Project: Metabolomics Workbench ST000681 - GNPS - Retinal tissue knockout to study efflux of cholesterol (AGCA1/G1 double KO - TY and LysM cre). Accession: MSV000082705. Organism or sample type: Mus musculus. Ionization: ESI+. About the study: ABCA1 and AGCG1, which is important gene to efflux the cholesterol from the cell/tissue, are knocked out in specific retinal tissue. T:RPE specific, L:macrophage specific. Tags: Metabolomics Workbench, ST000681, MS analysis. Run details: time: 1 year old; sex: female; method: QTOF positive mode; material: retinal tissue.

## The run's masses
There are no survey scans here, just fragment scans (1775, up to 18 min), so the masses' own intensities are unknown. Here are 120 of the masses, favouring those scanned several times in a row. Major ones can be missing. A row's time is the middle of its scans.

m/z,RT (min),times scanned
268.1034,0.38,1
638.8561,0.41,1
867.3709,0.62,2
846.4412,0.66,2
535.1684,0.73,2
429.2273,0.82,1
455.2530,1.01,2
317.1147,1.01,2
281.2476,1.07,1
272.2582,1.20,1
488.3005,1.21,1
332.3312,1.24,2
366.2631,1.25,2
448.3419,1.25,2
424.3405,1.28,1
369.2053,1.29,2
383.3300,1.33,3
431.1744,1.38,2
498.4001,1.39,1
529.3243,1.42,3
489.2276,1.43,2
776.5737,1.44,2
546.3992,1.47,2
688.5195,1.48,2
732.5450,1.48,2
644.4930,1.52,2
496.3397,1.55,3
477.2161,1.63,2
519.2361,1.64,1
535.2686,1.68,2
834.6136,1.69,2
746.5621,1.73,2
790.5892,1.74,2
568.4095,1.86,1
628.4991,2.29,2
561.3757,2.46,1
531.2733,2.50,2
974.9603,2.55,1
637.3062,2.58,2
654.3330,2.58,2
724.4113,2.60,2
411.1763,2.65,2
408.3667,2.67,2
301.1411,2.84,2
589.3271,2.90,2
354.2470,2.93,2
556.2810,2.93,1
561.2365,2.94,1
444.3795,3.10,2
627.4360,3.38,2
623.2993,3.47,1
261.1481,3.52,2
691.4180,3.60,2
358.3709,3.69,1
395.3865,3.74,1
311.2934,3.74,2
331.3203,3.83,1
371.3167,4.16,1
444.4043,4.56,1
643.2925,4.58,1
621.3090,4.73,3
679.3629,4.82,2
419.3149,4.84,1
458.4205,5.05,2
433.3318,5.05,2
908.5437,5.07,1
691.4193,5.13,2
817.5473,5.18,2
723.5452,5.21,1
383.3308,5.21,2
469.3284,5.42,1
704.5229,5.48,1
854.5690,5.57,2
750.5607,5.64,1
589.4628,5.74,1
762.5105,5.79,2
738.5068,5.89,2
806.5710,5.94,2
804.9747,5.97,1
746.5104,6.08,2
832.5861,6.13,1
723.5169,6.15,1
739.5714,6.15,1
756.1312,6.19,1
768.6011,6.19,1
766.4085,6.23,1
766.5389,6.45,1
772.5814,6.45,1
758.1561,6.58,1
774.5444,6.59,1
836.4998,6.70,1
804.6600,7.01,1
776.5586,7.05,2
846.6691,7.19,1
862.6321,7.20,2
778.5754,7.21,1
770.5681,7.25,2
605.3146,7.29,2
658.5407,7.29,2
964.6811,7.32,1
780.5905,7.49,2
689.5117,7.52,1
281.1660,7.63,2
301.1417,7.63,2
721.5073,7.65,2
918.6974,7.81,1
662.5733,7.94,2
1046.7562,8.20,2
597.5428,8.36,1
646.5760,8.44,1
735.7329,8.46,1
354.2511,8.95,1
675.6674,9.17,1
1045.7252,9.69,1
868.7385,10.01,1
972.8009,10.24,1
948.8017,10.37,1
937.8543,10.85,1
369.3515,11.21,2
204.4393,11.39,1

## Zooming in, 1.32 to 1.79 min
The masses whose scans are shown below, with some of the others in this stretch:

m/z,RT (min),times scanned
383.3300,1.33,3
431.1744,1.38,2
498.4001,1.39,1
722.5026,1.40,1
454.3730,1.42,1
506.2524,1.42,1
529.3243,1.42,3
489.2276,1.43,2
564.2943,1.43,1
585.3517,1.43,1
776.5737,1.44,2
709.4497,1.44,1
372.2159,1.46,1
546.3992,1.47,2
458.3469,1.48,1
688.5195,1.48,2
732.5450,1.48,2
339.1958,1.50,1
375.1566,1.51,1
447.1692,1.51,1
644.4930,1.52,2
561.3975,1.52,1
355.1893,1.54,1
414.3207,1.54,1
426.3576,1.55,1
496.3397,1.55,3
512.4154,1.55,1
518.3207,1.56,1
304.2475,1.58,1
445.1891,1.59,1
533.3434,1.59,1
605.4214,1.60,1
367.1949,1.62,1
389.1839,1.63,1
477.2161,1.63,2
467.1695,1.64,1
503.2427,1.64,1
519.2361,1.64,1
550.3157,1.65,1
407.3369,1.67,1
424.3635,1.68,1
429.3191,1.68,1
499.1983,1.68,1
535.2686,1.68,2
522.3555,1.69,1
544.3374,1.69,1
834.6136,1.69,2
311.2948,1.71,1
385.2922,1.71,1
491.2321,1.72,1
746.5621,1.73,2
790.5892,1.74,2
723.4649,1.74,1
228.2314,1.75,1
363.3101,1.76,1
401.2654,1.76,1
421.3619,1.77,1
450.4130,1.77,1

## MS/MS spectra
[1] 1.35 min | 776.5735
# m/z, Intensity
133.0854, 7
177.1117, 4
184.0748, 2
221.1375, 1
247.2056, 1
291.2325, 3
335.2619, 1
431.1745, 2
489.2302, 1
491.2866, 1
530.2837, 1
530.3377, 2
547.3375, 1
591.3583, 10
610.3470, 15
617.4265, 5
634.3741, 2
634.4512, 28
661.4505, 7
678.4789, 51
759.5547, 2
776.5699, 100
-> Tentative composition C38H82NO14+. The call may need more than this one scan. Estimated probability 0.52.

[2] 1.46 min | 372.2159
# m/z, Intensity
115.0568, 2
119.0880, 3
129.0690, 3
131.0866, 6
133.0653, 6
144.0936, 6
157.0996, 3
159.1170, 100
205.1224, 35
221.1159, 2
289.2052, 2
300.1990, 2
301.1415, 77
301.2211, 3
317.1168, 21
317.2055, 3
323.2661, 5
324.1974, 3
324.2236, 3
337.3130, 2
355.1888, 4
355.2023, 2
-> C22H30NO4+; most likely C22H26O4 as [M+NH4]+. No structure assigned. This scan alone may not settle the call. Estimated probability 0.88.

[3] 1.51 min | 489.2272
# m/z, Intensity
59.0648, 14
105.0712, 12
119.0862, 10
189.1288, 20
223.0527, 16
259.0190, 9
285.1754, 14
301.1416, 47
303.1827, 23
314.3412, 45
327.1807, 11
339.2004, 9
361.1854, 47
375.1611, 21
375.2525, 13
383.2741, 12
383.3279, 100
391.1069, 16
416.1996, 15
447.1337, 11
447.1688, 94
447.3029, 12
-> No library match. No formula scored well. Fragments with one fitting formula: 119.0862 C9H11+, 105.0712 C8H9+.

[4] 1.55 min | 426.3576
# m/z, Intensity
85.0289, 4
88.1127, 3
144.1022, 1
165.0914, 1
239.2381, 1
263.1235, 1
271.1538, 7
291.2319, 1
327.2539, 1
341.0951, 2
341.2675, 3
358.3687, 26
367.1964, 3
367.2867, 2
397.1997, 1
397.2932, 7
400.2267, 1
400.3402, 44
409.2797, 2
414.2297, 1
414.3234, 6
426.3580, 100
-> Tentative composition C25H48NO4+. Another ion of the same compound would help confirm this.

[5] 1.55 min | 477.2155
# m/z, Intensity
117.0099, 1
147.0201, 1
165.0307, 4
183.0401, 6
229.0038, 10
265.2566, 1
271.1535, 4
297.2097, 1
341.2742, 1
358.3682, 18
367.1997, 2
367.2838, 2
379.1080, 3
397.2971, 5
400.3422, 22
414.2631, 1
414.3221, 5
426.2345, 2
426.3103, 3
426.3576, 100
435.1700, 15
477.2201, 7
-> Tentative composition C22H39O7P2+. This scan alone may not settle the call. Some main peaks are unassigned, so the spectrum may be mixed.

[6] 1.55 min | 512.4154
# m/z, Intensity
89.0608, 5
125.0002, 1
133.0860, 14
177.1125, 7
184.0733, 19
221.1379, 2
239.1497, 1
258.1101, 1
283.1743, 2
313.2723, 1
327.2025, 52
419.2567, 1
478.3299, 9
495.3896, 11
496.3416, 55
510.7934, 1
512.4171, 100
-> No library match. No formula scored well. Losses from the precursor: NH3 to 495.3896. Fragments with one fitting formula: 89.0608 C4H9O2+.

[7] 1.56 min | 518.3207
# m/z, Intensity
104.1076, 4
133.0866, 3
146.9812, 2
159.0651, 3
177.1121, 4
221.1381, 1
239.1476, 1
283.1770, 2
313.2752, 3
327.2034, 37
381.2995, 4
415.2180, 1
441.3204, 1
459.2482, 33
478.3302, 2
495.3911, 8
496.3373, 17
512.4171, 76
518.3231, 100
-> Ion formula C24H50NNaO7P+; adduct and structure open.

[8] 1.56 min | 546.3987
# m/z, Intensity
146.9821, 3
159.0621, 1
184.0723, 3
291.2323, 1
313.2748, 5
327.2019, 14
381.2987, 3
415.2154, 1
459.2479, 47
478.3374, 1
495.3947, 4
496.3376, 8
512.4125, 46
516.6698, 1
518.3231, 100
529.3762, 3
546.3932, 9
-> Ion formula C29H56NO8+; adduct and structure open. This scan alone may not settle the call. Some main peaks are unassigned, so the spectrum may be mixed.

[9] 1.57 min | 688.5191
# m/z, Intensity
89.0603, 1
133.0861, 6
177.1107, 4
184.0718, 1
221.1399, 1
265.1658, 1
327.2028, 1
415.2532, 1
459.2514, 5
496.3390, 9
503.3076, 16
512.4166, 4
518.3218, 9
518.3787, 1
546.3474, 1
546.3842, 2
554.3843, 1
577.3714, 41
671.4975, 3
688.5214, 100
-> Tentative composition C34H74NO12+.

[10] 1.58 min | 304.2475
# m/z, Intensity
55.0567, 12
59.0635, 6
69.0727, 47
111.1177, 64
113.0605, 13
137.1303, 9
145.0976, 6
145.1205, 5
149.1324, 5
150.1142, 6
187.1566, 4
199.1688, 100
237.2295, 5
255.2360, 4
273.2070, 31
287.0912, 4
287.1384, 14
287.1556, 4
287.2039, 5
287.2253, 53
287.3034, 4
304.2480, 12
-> [M+NH4]+ of C16H30O4, probably 2,2,4-Trimethyl-1,3-pentadienol diisobutyrate, CC(C)C(=O)OCC(C)(C)C(OC(=O)C(C)C)C(C)C. Estimated probability 0.83. Class: Carboxylic acids and derivatives. This scan alone may not settle the call.
Candidates for C16H30O4 [M+NH4]+, with the chance of each:
- 2,2,4-Trimethyl-1,3-pentadienol diisobutyrate, CC(C)C(=O)OCC(C)(C)C(OC(=O)C(C)C)C(C)C 83%
- something else 17%

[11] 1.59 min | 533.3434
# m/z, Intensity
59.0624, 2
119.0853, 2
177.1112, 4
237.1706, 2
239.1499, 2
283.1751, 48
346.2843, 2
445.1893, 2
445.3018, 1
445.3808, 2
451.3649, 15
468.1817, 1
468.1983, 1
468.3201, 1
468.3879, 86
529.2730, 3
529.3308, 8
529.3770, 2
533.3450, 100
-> Tentative composition C26H54KO8+. Another ion of the same compound would help confirm this.

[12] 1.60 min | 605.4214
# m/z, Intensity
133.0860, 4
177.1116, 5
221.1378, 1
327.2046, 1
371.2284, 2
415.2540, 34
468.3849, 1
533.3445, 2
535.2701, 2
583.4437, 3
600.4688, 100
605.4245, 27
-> Ion formula C30H62NaO10+; adduct and structure open. Another ion of the same compound would help confirm this. Some main peaks are unassigned, so the spectrum may be mixed.

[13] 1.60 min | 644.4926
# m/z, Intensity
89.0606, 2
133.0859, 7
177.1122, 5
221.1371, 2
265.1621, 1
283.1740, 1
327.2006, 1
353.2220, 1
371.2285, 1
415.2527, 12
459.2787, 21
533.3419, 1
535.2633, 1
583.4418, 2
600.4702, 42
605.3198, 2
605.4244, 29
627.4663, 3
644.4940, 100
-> C32H70NO11+; most likely C32H66O11 as [M+NH4]+. No structure assigned.

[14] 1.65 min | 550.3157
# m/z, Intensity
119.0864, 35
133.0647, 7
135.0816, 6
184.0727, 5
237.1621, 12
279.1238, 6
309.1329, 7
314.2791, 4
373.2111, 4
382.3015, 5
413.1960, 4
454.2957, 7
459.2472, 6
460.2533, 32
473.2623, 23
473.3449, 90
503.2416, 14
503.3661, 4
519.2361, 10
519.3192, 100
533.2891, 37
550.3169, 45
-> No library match. No formula scored well. Losses from the precursor: NH3 to 533.2891. Fragments with one fitting formula: 135.0816 C9H11O+, 119.0864 C9H11+.

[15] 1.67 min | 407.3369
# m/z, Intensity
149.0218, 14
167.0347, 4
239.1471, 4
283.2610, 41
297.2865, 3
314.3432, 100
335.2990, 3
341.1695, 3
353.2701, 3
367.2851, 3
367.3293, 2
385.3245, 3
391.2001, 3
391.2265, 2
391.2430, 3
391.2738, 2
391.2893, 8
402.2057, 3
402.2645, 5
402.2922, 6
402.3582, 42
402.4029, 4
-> Tentative composition C22H47O6+. This scan alone may not settle the call. Some main peaks are unassigned, so the spectrum may be mixed.

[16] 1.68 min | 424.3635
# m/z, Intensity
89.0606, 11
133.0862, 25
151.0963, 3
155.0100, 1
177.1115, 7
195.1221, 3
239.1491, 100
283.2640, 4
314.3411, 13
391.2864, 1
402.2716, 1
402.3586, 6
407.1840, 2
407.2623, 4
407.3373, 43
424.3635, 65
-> Likely Laureth-5, CCCCCCCCCCCCOCCOCCOCCOCCOCCO or a close isomer (C22H46O6, [M+NH4]+). Estimated probability 0.77. Class: Organooxygen compounds.

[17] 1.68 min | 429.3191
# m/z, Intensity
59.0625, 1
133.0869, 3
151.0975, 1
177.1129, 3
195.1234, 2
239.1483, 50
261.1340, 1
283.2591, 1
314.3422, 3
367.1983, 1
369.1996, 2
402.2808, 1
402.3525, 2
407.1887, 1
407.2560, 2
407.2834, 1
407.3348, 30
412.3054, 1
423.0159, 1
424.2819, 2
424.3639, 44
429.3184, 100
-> Comes out with scan 16, and the two masses fit one molecule, C22H46O6, as [M+NH4]+ there and [M+Na]+ here. That would make the ion C22H46NaO6+.

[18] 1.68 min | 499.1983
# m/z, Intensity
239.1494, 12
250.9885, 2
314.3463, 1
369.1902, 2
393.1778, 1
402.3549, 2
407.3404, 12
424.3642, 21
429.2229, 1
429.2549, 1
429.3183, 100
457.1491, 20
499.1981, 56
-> Tentative composition C22H38NaO7P2+. Another ion of the same compound would help confirm this. Some main peaks are unassigned, so the spectrum may be mixed.

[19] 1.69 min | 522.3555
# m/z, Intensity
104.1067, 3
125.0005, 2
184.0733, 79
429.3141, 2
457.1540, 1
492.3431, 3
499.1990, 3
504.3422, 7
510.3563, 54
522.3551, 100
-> Lipid: LPC 18:1 (C26H52NO7P, [M+H]+). The chain is known only by its carbons and double bonds.

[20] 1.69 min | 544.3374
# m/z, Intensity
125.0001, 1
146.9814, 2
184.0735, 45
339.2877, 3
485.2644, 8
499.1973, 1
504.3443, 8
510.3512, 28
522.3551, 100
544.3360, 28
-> Appears at about the same time as scan 19, and the two masses fit one molecule, C26H52NO7P, as [M+H]+ there and [M+Na]+ here. The ion is then C26H52NNaO7P+.

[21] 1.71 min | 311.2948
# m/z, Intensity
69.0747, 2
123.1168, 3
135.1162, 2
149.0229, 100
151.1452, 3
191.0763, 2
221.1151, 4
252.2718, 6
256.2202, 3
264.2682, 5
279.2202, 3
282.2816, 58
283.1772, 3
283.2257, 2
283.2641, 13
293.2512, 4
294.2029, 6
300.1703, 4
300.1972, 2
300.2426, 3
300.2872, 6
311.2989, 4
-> Tentative composition C20H39O2+. This scan alone may not settle the call. Some main peaks are unassigned, so the spectrum may be mixed.

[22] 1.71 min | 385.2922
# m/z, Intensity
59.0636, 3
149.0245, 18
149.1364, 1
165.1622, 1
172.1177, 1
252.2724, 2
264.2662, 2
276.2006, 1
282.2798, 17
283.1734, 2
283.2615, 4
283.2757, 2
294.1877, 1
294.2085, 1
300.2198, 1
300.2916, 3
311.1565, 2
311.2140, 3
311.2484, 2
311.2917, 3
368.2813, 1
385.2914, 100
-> Tentative composition C20H42NaO5+. This scan alone may not settle the call.

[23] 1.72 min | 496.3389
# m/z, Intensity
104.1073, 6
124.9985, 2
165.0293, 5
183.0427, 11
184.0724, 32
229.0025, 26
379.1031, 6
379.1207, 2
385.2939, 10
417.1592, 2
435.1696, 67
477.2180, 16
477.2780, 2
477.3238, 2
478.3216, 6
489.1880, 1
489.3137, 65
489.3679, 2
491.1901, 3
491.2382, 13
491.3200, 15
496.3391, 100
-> Level 3: LPC 16:0 | C24H50NO7P | [M+H]+. Branching and the place of the chain on the backbone are not determined.

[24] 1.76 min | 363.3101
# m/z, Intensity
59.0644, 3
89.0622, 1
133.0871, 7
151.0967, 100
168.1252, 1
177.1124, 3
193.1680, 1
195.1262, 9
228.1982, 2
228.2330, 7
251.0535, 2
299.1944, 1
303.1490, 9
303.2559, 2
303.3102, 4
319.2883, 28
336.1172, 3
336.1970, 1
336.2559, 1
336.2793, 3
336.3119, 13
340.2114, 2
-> Tentatively 3,6,9,12-Tetraoxatetracosan-1-ol, CCCCCCCCCCCCOCCOCCOCCOCCO or a related isomer (C20H42O5, [M+H]+). Estimated probability 0.55. Class: Organooxygen compounds. This scan alone may not settle the call.
Candidates for C20H42O5 [M+H]+, with the chance of each:
- 3,6,9,12-Tetraoxatetracosan-1-ol, CCCCCCCCCCCCOCCOCCOCCOCCO 32%
- 2-[2-[2-(2-dodecan-2-yloxyethoxy)ethoxy]ethoxy]ethanol, CCCCCCCCCCC(C)OCCOCCOCCOCCO 5%
- something else 63%

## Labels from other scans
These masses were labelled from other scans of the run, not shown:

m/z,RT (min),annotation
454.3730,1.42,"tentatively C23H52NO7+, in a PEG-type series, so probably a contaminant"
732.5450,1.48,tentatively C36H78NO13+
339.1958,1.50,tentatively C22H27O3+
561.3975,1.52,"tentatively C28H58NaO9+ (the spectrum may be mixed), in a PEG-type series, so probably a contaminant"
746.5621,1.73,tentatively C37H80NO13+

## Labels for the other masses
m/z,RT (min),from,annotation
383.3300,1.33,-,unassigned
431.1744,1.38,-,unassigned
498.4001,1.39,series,"likely an ethoxylated polymer, one of a series with steps of C2H4O"
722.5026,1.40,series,"likely an ethoxylated polymer, one of a series with steps of C2H4O"
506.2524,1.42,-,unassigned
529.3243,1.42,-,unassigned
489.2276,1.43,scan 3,unassigned
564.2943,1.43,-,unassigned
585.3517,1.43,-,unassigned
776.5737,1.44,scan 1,tentatively C38H82NO14+
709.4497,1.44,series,"likely an ethoxylated polymer, one of a series with steps of C2H4O"
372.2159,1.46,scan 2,probably C22H26O4 [M+NH4]+
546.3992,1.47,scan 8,"probably C29H56NO8+ (the spectrum may be mixed), in a PEG-type series, so probably a contaminant"
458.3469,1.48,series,"likely an ethoxylated polymer, one of a series with steps of C2H4O"
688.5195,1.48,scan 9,tentatively C34H74NO12+
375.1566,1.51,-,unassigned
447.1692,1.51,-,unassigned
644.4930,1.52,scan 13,probably C32H66O11 [M+NH4]+
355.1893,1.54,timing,probably [M+H]+ of the molecule that gives 372.2159 (C22H26O4)
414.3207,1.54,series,"likely an ethoxylated polymer, one of a series with steps of C2H4O"
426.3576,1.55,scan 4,tentatively C25H48NO4+
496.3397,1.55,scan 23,"LPC 16:0, C24H50NO7P [M+H]+"
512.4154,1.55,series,"likely an ethoxylated polymer, one of a series with steps of C2H4O"
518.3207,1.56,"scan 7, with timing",probably [M+Na]+ of the molecule that gives 496.3397 (LPC 16:0)
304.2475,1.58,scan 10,"likely 2,2,4-Trimethyl-1,3-pentadienol diisobutyrate, C16H30O4 [M+NH4]+, usually a lab contaminant"
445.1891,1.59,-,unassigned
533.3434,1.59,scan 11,"tentatively C26H54KO8+, in a PEG-type series, so probably a contaminant"
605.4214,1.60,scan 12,"probably C30H62NaO10+ (the spectrum may be mixed), in a PEG-type series, so probably a contaminant"
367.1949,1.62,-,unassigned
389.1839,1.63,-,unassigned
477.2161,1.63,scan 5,tentatively C22H39O7P2+ (the spectrum may be mixed)
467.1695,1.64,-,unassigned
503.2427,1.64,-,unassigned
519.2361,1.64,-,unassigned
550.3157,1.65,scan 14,unassigned
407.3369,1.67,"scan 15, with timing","probably [M+H]+ of the molecule that gives 424.3635 (likely Laureth-5 or an isomer), usually a lab contaminant"
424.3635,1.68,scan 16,"likely Laureth-5 or an isomer, C22H46O6 [M+NH4]+, usually a lab contaminant"
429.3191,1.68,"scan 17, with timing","probably [M+Na]+ of the molecule that gives 424.3635 (likely Laureth-5 or an isomer), usually a lab contaminant"
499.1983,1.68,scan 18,tentatively C22H38NaO7P2+ (the spectrum may be mixed)
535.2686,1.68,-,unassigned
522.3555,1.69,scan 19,"LPC 18:1, C26H52NO7P [M+H]+"
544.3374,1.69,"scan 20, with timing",probably [M+Na]+ of the molecule that gives 522.3555 (LPC 18:1)
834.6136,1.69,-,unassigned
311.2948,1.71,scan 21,tentatively C20H39O2+ (the spectrum may be mixed)
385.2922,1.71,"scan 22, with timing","probably [M+Na]+ of the molecule that gives 363.3101 (tentatively 3,6,9,12-Tetraoxatetracosan-1-ol or an isomer), usually a lab contaminant"
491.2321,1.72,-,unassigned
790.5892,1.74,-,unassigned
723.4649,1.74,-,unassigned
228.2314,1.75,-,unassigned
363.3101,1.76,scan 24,"tentatively 3,6,9,12-Tetraoxatetracosan-1-ol or an isomer, C20H42O5 [M+H]+, usually a lab contaminant"
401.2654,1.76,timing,"probably [M+K]+ of the molecule that gives 363.3101 (tentatively 3,6,9,12-Tetraoxatetracosan-1-ol or an isomer), usually a lab contaminant"
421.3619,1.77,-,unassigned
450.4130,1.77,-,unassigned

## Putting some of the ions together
- At 1.46 min, 2 masses probably come from one molecule, C22H26O4: 372.2159 [M+NH4]+ and 355.1893 [M+H]+.
- At 1.55 min, 2 masses probably come from one molecule, LPC 16:0 (C24H50NO7P): 496.3397 [M+H]+ and 518.3207 [M+Na]+.
- At 1.68 min, 3 masses probably come from one molecule, likely Laureth-5 or an isomer (C22H46O6), usually a lab contaminant: 424.3635 [M+NH4]+, 407.3369 [M+H]+ and 429.3191 [M+Na]+.
- At 1.69 min, 2 masses probably come from one molecule, LPC 18:1 (C26H52NO7P): 522.3555 [M+H]+ and 544.3374 [M+Na]+.
- At 1.76 min, 3 masses probably come from one molecule, tentatively 3,6,9,12-Tetraoxatetracosan-1-ol or an isomer (C20H42O5), usually a lab contaminant: 363.3101 [M+H]+, 385.2922 [M+Na]+ and 401.2654 [M+K]+.